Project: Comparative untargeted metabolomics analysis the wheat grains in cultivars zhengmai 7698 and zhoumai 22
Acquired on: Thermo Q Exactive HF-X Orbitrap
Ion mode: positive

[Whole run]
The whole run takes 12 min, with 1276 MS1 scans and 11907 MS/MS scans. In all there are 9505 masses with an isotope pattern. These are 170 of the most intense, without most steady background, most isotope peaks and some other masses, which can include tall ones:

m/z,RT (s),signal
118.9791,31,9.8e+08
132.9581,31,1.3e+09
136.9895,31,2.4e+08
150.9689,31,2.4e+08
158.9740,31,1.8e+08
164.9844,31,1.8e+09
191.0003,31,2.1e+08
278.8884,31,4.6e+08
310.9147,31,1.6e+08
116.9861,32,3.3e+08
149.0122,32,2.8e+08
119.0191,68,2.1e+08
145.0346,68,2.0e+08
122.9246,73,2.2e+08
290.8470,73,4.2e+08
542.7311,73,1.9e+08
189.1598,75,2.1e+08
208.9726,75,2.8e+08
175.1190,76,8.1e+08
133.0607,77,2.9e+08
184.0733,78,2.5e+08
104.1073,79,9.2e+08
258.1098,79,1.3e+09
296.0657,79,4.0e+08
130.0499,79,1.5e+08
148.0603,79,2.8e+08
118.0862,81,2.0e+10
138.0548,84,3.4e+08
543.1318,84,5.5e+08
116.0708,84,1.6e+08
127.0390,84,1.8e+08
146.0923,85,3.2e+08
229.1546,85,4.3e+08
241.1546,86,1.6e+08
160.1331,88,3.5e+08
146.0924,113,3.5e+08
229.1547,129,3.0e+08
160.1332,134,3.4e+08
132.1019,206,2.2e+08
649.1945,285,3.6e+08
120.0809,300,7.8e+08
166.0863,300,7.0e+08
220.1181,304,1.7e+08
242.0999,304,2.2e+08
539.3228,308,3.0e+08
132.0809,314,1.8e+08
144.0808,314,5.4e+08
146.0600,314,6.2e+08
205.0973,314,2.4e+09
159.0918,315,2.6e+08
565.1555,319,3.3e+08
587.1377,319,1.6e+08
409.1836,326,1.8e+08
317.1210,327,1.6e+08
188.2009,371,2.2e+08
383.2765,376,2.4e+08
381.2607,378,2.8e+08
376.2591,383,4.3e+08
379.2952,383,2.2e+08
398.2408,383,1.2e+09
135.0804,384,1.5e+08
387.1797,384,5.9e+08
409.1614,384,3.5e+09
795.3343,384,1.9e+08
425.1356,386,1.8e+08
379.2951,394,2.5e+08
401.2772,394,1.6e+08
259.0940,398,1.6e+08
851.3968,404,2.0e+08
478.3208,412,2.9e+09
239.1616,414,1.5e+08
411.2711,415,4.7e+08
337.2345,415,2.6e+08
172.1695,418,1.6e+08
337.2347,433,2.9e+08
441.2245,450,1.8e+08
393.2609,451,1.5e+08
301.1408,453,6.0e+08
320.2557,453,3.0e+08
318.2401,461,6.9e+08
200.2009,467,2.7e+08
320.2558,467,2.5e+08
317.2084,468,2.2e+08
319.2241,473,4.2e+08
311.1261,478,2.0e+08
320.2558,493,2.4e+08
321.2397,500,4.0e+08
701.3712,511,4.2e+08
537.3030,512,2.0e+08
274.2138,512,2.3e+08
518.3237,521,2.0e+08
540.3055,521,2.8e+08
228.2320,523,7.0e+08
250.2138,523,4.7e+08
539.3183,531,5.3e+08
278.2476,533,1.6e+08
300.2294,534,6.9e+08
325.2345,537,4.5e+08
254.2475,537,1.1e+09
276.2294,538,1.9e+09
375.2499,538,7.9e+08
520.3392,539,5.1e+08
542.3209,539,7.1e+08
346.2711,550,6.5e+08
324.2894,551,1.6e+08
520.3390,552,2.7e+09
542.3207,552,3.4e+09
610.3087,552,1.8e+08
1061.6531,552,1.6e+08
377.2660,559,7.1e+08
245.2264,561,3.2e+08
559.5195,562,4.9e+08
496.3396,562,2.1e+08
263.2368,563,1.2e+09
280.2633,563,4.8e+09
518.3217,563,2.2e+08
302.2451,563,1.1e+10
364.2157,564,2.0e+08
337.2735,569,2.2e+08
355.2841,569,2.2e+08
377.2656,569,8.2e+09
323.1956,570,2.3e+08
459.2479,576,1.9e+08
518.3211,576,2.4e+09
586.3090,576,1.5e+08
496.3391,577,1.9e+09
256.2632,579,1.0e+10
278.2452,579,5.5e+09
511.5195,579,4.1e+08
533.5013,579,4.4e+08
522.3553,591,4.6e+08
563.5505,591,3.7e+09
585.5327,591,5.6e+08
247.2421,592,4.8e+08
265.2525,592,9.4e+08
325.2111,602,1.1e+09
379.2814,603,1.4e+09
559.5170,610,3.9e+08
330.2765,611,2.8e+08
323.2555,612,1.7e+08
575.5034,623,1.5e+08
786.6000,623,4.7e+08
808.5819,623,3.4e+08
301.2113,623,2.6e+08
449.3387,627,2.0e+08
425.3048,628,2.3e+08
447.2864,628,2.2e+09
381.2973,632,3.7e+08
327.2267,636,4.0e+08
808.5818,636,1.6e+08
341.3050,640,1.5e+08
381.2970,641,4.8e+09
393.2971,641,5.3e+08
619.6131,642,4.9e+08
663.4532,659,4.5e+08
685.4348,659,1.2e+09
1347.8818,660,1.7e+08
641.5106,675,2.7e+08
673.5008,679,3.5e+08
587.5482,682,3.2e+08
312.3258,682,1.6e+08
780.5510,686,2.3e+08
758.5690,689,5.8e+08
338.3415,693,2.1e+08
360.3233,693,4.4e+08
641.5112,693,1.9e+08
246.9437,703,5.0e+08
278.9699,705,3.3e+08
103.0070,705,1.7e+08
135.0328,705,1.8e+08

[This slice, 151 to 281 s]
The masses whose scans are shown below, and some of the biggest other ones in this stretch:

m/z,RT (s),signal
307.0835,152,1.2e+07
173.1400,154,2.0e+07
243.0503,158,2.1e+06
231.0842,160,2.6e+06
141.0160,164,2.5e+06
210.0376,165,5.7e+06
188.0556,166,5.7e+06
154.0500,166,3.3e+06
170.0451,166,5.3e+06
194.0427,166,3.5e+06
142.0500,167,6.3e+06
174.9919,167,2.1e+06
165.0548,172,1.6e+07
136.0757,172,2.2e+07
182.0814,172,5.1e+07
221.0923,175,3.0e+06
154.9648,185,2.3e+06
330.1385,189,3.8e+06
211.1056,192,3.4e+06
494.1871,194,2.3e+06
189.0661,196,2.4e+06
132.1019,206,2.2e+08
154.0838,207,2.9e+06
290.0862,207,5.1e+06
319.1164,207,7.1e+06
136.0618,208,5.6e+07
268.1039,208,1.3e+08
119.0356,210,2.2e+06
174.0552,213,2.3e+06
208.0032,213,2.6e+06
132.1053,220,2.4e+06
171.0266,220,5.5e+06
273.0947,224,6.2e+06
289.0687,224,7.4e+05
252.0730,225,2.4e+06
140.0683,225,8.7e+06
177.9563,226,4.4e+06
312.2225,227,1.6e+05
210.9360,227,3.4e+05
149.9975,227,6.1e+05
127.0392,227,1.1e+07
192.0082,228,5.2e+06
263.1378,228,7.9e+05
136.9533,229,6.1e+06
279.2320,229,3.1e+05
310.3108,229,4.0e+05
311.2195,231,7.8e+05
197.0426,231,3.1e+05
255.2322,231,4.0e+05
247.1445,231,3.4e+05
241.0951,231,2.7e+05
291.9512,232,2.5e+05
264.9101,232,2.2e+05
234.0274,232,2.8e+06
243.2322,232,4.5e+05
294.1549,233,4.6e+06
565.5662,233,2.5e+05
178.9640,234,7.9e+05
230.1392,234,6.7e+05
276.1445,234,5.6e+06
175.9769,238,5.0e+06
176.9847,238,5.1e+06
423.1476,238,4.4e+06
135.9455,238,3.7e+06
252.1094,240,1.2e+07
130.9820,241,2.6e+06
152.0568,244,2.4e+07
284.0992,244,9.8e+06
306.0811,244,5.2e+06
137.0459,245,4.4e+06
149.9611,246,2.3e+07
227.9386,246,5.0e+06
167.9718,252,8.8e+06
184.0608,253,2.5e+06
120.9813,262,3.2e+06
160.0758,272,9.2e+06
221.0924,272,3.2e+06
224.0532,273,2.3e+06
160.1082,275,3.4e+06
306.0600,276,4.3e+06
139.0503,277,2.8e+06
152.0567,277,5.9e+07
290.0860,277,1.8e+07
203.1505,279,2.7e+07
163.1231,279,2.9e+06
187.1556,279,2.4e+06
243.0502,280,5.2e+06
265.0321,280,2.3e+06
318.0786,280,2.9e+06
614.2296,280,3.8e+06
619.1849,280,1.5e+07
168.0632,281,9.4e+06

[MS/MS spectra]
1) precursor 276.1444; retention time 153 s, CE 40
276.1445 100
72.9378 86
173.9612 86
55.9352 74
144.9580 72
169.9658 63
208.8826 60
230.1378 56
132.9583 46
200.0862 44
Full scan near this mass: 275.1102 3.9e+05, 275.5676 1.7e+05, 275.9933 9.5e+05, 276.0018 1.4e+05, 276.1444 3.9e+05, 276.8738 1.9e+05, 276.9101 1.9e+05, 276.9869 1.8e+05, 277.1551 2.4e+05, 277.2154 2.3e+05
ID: Reads as calcium adduct ion (CaC7H25N4O3Na+). Confidence 0.53. The spectrum may be mixed.

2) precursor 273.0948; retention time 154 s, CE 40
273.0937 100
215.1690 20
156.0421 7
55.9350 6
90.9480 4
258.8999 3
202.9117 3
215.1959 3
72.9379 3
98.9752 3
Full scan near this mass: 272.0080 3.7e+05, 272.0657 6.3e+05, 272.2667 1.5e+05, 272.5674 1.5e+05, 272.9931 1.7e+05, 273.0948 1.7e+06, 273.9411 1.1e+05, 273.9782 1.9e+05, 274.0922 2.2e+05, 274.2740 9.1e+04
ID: Reads as inorganic or metal-containing ion. A better scan would help confirm this. Confidence 0.78.

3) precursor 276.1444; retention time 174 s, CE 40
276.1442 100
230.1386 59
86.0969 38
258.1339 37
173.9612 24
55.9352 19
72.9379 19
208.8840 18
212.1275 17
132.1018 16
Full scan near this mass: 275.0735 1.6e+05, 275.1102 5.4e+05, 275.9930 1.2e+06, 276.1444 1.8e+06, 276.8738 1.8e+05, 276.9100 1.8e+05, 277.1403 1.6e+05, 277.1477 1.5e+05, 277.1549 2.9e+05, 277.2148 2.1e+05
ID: The ion is C12H22NO6+. Confidence 0.98. Likely class: Carboxylic acids and derivatives.
Assigned peaks: 86.0969 = C5H12N+ | 132.1018 = C6H14NO2+ | 230.1386 = C11H20NO4+ | 258.1339 = C12H20NO5+ | 276.1442 = precursor

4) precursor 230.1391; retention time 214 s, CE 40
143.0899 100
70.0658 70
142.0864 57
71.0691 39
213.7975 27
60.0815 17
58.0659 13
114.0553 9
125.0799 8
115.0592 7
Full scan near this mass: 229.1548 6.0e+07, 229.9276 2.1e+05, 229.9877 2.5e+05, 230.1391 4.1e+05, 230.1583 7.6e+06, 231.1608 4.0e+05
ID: By mass alone: 114.0553 C5H8NO2+, 70.0658 C4H8N+, 60.0815 C3H10N+, 58.0659 C3H8N+. Often a marker: 70.0658 (proline immonium); isomers are possible. The spectrum may be mixed.

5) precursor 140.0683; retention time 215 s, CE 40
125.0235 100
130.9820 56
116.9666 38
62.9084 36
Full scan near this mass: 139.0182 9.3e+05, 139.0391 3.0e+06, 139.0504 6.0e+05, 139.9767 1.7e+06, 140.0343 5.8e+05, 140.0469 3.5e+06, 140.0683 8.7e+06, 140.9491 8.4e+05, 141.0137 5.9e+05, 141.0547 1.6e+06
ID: Tentative composition C5H11NNaO2+. Possibly formed in the source. Much of the strong signal is not assigned to this ion.

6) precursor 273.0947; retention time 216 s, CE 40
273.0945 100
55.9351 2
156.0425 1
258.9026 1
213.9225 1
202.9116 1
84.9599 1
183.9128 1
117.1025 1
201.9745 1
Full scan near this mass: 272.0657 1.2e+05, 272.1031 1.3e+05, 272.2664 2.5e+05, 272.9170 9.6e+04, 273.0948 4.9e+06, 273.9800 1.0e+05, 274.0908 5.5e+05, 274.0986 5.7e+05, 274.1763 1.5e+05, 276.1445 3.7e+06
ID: Reads as inorganic or metal-containing ion. Confidence 0.80.

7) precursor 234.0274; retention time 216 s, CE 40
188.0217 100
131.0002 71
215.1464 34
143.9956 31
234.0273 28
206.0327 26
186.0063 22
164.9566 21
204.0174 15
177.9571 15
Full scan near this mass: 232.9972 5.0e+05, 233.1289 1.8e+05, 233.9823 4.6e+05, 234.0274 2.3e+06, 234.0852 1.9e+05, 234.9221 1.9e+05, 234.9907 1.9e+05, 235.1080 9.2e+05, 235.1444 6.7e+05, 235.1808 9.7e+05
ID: Reads as nickel adduct ion (NiC7H14NO4+). Confidence 0.63.

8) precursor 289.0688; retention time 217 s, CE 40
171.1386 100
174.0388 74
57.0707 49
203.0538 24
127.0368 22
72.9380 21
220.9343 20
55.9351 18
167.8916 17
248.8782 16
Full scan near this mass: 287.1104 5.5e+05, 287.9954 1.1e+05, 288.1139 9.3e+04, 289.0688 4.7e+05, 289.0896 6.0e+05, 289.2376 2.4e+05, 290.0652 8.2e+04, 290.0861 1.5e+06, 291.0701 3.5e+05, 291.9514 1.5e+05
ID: By mass alone: 57.0707 C4H9+. The spectrum may be mixed.

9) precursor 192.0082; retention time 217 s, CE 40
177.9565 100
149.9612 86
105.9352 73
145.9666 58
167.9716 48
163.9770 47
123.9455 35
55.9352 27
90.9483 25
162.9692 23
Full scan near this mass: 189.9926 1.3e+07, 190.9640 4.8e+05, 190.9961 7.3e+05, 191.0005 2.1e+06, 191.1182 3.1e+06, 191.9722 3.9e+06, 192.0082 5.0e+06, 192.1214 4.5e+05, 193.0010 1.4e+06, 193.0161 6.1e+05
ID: Reads as inorganic or metal-containing ion. Confidence 0.80. The spectrum may be mixed.

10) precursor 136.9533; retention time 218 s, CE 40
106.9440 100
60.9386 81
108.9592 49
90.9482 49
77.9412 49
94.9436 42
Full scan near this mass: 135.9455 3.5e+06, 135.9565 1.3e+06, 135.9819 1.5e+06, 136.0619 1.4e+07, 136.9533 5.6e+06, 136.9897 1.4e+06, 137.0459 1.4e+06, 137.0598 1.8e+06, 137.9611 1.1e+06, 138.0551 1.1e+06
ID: Reads as inorganic or metal-containing ion. Confidence 0.80. The spectrum may be mixed.

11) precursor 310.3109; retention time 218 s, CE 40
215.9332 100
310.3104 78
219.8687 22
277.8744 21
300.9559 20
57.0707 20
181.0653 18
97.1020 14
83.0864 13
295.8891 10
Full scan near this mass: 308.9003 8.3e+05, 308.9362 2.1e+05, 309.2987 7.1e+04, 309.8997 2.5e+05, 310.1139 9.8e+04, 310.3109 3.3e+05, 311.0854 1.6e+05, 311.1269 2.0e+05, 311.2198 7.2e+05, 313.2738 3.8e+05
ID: By mass alone: 97.1020 C7H13+, 83.0864 C6H11+, 57.0707 C4H9+. The spectrum may be mixed.

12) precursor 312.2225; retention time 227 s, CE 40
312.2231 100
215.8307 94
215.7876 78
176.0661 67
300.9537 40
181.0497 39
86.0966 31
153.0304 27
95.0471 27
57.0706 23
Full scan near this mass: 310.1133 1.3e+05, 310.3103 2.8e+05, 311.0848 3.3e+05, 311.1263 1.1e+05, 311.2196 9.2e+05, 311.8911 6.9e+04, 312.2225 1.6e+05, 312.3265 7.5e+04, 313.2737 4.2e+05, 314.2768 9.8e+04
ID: By mass alone: 86.0966 C5H12N+, 57.0706 C4H9+. Often a marker: 86.0966 (leucine or isoleucine immonium); isomers are possible.

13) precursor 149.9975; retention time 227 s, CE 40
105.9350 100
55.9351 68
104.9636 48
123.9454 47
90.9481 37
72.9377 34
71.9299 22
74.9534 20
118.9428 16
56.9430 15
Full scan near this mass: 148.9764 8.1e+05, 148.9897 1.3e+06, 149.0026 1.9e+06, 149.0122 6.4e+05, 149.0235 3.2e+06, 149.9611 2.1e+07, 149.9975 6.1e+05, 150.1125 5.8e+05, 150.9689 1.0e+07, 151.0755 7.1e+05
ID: Reads as inorganic or metal-containing ion. Confidence 0.80. The spectrum may be mixed.

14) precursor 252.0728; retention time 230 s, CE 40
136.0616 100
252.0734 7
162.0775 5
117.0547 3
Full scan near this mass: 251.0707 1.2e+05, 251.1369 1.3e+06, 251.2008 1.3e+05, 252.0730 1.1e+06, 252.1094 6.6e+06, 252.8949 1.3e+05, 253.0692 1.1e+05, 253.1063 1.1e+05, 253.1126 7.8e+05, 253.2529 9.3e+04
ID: C9H10N5O4+; most likely C9H9N5O4 as [M+H]+. No structure assigned. Confidence 0.99.
Assigned peaks: 162.0775 = C7H8N5+ | 252.0734 = precursor
Structure candidates for C9H9N5O4 [M+H]+, most likely first: 2-(6-aminopurin-9-yl)butanedioic acid, Nc1ncnc2c1ncn2C(CC(=O)O)C(=O)O 43% | 2-(9H-purin-6-ylamino)butanedioic acid, O=C(O)CC(Nc1ncnc2[nH]cnc12)C(=O)O 33% | none of these 24%

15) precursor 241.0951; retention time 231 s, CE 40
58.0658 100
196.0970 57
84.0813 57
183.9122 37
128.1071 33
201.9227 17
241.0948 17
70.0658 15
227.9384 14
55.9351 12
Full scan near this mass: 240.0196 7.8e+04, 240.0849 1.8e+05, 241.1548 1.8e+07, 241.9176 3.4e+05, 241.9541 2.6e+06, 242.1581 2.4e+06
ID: By mass alone: 84.0813 C5H10N+, 70.0658 C4H8N+, 58.0658 C3H8N+. Often a marker: 84.0813 (lysine or pipecolate immonium), 70.0658 (proline immonium); isomers are possible. Ranked ion formulas (unconfirmed): C12H14N2NaO2+, score 0.10. The spectrum may be mixed.

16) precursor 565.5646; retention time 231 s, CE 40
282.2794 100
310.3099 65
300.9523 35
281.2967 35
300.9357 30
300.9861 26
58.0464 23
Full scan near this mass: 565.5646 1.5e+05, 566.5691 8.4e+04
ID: [M+H]+ of C36H72N2O2; a weak lead is N-[2-(hexadecanoylamino)ethyl]octadecanamide, CCCCCCCCCCCCCCCCCC(=O)NCCNC(=O)CCCCCCCCCCCCCCC or something close to it. Confidence 0.58.
Assigned peaks: 281.2967 = C18H37N2+ | 282.2794 = C18H36NO+ | 310.3099 = C20H40NO+

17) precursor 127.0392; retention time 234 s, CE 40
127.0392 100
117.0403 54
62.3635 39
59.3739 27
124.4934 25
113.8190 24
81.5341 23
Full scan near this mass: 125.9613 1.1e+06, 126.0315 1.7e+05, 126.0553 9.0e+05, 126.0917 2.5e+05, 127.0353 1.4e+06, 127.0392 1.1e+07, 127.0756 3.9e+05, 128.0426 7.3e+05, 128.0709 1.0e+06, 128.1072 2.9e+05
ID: Tentative composition C6H7O3+. Possibly formed in the source. Much of the strong signal is not assigned to this ion.

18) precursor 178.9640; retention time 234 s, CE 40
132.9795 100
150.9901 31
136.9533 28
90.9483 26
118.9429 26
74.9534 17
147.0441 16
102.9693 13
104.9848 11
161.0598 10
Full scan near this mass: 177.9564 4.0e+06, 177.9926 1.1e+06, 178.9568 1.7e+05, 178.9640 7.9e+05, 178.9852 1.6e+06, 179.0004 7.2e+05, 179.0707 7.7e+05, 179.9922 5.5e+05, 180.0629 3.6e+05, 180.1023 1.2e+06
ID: Reads as inorganic or metal-containing ion. Confidence 0.80. The spectrum may be mixed.

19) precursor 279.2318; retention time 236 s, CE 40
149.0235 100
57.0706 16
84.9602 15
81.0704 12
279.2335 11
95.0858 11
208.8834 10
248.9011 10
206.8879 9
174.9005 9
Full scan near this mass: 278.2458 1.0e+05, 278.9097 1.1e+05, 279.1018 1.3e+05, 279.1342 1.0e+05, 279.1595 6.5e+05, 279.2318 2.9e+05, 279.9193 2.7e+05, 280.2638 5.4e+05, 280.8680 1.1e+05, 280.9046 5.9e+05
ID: Tentative composition C18H31O2+. Much of the strong signal is not assigned to this ion. The spectrum may be mixed.

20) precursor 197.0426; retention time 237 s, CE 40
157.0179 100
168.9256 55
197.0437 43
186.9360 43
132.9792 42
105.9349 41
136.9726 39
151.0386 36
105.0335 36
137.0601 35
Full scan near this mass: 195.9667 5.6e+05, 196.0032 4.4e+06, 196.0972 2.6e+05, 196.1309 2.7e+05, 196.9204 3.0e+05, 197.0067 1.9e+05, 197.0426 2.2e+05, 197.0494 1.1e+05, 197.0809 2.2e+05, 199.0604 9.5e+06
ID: Losses from the precursor: CH2O2 to 151.0386. The spectrum may be mixed.

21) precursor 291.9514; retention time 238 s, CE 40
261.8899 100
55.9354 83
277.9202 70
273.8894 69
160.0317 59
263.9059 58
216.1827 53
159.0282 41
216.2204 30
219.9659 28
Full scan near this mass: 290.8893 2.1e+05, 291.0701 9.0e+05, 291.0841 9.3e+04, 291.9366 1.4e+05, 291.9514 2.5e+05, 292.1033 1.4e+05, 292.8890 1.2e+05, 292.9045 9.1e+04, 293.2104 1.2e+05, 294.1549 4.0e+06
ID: Reads as inorganic or metal-containing ion. Confidence 0.80. The spectrum may be mixed.

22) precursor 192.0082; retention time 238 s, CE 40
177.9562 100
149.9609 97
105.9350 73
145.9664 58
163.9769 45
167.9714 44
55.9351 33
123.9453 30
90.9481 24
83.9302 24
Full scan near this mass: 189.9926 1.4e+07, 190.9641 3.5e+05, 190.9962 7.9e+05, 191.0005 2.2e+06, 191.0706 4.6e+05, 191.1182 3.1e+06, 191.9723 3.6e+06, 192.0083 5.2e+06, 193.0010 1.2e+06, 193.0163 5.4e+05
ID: Reads as inorganic or metal-containing ion. Confidence 0.80.

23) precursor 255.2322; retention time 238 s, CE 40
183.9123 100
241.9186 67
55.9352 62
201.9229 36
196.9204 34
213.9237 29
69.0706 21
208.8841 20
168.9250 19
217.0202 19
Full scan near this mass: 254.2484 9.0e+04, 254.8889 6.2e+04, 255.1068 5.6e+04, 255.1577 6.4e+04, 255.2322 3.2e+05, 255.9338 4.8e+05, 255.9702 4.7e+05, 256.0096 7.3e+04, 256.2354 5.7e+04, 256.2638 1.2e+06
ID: Tentative composition C16H31O2+. This spectrum alone may not be enough to confirm it. Much of the strong signal is not assigned to this ion. The spectrum may be mixed.

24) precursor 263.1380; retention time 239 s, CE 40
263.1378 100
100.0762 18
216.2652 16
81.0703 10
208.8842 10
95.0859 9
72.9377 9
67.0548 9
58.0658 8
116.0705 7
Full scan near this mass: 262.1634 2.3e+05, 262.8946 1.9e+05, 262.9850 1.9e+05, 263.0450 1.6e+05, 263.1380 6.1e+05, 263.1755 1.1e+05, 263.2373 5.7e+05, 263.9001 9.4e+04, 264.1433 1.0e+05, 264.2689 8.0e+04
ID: By mass alone: 116.0705 C5H10NO2+, 100.0762 C5H10NO+, 95.0859 C7H11+, 81.0703 C6H9+, 67.0548 C5H7+, 58.0658 C3H8N+. The spectrum may be mixed.

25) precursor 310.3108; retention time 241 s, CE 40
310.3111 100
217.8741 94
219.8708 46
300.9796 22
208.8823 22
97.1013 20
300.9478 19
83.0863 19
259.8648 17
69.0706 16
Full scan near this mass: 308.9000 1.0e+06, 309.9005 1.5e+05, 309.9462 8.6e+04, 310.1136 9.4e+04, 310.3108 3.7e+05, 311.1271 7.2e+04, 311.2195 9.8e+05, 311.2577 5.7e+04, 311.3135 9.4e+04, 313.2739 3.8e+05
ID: Tentative composition C20H40NO+. A better scan would help confirm this. Much of the strong signal is not assigned to this ion.

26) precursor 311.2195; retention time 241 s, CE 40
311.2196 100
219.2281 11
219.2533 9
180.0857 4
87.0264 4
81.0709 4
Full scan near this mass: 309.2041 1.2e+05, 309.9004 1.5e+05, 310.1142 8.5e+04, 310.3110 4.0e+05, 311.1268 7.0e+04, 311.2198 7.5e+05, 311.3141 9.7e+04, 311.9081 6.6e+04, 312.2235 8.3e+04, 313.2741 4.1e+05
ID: Tentative composition C16H32NaO4+. This ion alone may not settle the call.

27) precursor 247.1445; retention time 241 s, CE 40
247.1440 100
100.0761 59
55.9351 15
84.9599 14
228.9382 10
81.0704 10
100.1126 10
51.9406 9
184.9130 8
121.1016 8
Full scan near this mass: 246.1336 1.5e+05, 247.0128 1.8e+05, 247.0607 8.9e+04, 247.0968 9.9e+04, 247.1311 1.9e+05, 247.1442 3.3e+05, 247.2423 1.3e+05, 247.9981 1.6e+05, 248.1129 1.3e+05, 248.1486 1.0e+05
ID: By mass alone: 121.1016 C9H13+, 100.1126 C6H14N+, 100.0761 C5H10NO+, 81.0704 C6H9+. Ranked ion formulas (unconfirmed): C14H19N2O2+, score 0.46. The spectrum may be mixed.

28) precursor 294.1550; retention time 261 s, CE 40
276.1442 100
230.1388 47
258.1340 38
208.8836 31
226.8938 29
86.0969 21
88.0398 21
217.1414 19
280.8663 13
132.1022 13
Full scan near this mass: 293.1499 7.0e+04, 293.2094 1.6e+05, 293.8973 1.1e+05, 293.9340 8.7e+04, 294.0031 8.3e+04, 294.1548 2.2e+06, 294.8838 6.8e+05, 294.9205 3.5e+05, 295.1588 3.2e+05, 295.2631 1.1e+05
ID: The ion is C12H24NO7+. Confidence 0.99.
Assigned peaks: 86.0969 = C5H12N+ | 88.0398 = C3H6NO2+ | 132.1022 = C6H14NO2+ | 230.1388 = C11H20NO4+ | 258.1340 = C12H20NO5+ | 276.1442 = C12H22NO6+

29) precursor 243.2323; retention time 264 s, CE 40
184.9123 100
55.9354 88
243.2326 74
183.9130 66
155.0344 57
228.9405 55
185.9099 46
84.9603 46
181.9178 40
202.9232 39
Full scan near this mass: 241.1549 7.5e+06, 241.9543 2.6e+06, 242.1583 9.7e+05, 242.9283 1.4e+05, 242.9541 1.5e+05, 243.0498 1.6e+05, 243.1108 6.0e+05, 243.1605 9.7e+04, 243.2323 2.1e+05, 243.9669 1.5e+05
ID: Reads as inorganic or metal-containing ion. Confidence 0.80. The spectrum may be mixed.

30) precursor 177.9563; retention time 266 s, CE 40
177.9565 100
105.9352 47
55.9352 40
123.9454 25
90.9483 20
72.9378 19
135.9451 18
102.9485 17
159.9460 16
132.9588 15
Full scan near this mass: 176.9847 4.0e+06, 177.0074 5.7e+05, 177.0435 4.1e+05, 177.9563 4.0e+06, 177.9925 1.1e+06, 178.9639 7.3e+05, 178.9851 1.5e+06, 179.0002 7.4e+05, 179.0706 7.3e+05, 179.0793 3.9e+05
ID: Reads as inorganic or metal-containing ion. Confidence 0.80.

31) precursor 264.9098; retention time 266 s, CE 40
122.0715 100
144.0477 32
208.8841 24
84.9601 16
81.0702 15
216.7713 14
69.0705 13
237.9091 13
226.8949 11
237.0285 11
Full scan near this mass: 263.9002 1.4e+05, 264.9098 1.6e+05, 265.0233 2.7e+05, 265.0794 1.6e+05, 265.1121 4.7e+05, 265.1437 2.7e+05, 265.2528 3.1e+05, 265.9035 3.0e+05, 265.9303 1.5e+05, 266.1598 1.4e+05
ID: Unknown. The spectrum may be mixed.

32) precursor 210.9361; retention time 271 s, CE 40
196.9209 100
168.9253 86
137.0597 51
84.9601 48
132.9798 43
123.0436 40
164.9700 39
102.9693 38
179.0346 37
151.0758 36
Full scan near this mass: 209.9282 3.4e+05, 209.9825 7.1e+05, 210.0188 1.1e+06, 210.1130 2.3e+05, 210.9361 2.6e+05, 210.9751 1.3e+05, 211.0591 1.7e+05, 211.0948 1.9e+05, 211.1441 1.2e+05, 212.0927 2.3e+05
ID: Losses from the precursor: C2H2O to 168.9253. The spectrum may be mixed.

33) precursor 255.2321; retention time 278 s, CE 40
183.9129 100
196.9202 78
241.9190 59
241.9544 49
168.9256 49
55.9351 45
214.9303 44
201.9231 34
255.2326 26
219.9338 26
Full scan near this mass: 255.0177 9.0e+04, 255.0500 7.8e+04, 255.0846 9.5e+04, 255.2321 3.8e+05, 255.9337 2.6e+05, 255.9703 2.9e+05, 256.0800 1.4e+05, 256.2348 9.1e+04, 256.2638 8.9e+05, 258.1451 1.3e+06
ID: No annotation. The spectrum may be mixed.

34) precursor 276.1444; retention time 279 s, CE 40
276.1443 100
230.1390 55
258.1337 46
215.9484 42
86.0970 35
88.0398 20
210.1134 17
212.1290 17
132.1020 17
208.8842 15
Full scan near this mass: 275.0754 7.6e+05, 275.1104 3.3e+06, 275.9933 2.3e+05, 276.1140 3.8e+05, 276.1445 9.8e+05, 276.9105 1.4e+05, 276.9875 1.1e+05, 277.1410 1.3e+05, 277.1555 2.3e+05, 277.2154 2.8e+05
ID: The ion is C12H22NO6+. Confidence 0.91. Likely class: Carboxylic acids and derivatives.
Assigned peaks: 86.0970 = C5H12N+ | 88.0398 = C3H6NO2+ | 132.1020 = C6H14NO2+ | 210.1134 = C11H16NO3+ | 212.1290 = C11H18NO3+ | 230.1390 = C11H20NO4+ | 258.1337 = C12H20NO5+ | 276.1443 = precursor
Structure candidates for C12H23NO7 [M+H-H2O]+, most likely first: CC(C)CC(NCC(=O)C(O)C(O)C(O)CO)C(=O)O 16% | none of these 84%

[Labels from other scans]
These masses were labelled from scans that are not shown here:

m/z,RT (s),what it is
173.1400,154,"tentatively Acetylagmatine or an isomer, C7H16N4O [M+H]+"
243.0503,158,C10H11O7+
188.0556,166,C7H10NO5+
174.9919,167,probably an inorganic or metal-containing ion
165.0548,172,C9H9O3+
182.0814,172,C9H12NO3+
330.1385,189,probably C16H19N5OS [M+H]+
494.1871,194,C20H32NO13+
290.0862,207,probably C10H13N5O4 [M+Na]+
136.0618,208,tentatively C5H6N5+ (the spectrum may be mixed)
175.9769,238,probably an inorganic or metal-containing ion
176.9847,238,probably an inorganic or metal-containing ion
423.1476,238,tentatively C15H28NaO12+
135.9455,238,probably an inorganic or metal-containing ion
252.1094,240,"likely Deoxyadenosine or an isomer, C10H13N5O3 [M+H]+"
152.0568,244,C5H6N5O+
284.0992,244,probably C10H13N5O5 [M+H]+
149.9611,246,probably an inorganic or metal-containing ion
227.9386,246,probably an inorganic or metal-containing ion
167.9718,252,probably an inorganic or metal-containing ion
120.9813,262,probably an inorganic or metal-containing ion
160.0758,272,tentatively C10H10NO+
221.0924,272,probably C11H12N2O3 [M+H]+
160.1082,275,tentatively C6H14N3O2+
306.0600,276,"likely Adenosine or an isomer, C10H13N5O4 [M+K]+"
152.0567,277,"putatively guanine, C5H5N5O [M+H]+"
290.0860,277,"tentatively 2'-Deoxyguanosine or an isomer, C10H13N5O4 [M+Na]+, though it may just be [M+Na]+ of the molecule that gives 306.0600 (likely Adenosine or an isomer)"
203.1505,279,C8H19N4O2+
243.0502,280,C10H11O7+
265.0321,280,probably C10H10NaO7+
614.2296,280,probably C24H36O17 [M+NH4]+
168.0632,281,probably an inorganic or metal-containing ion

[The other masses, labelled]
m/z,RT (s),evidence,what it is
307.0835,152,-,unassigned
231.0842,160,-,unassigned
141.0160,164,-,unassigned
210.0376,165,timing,probably [M+Na]+ of the molecule that gives 188.0556 (C7H9NO5)
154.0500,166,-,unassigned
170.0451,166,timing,probably [M+H-H2O]+ of the molecule that gives 188.0556 (C7H9NO5)
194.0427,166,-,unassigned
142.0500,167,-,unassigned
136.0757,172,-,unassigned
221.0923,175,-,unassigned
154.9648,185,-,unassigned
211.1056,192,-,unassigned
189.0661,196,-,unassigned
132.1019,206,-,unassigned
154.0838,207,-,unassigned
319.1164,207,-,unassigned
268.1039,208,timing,probably [M+H]+ of the molecule that gives 290.0862 (C10H13N5O4)
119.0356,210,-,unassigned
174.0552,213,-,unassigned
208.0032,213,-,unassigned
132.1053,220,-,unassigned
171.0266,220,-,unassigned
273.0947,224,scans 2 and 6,probably an inorganic or metal-containing ion
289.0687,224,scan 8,unassigned
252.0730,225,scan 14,probably C9H9N5O4 [M+H]+
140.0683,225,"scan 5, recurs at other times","tentatively C5H11NNaO2+ (the spectrum may be mixed) (perhaps background, or a peak's tail)"
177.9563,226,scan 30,probably an inorganic or metal-containing ion
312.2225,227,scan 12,unassigned
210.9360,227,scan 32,unassigned
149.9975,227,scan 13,probably an inorganic or metal-containing ion
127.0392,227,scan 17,tentatively C6H7O3+ (the spectrum may be mixed)
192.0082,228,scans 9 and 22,probably an inorganic or metal-containing ion
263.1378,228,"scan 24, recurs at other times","unassigned (perhaps background, or a peak's tail)"
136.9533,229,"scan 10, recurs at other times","probably an inorganic or metal-containing ion (perhaps background, or a peak's tail)"
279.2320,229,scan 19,tentatively C18H31O2+ (the spectrum may be mixed)
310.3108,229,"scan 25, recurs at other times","tentatively C20H40NO+ (the spectrum may be mixed) (perhaps background, or a peak's tail)"
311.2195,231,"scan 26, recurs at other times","tentatively C16H32NaO4+ (perhaps background, or a peak's tail)"
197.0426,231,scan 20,unassigned
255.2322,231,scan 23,tentatively C16H31O2+ (the spectrum may be mixed)
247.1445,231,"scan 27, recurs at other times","unassigned (perhaps background, or a peak's tail)"
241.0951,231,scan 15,unassigned
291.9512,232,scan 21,probably an inorganic or metal-containing ion
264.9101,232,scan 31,unassigned
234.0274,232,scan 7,probably a nickel adduct ion
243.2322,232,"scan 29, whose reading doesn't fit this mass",unassigned
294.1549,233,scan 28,C12H24NO7+
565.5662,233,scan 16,"tentatively N-[2-(hexadecanoylamino)ethyl]octadecanamide or an isomer, C36H72N2O2 [M+H]+, usually a lab contaminant"
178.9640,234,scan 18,probably an inorganic or metal-containing ion
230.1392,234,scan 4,unassigned
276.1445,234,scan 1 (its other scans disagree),probably a calcium adduct ion
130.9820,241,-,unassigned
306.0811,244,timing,probably [M+Na]+ of the molecule that gives 284.0992 (C10H13N5O5)
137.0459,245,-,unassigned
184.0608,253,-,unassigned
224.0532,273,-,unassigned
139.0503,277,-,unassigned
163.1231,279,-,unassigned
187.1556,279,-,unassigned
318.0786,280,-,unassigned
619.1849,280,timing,probably [M+Na]+ of the molecule that gives 614.2296 (C24H36O17)

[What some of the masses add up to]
- At 166 s, 3 masses probably come from one molecule, C7H9NO5: 188.0556 [M+H]+, 210.0376 [M+Na]+ and 170.0451 [M+H-H2O]+.
- At 207 s, 2 masses probably come from one molecule, C10H13N5O4: 290.0862 [M+Na]+ and 268.1039 [M+H]+.
- At 244 s, 2 masses probably come from one molecule, C10H13N5O5: 284.0992 [M+H]+ and 306.0811 [M+Na]+.
- At 280 s, 2 masses probably come from one molecule, C24H36O17: 614.2296 [M+NH4]+ and 619.1849 [M+Na]+.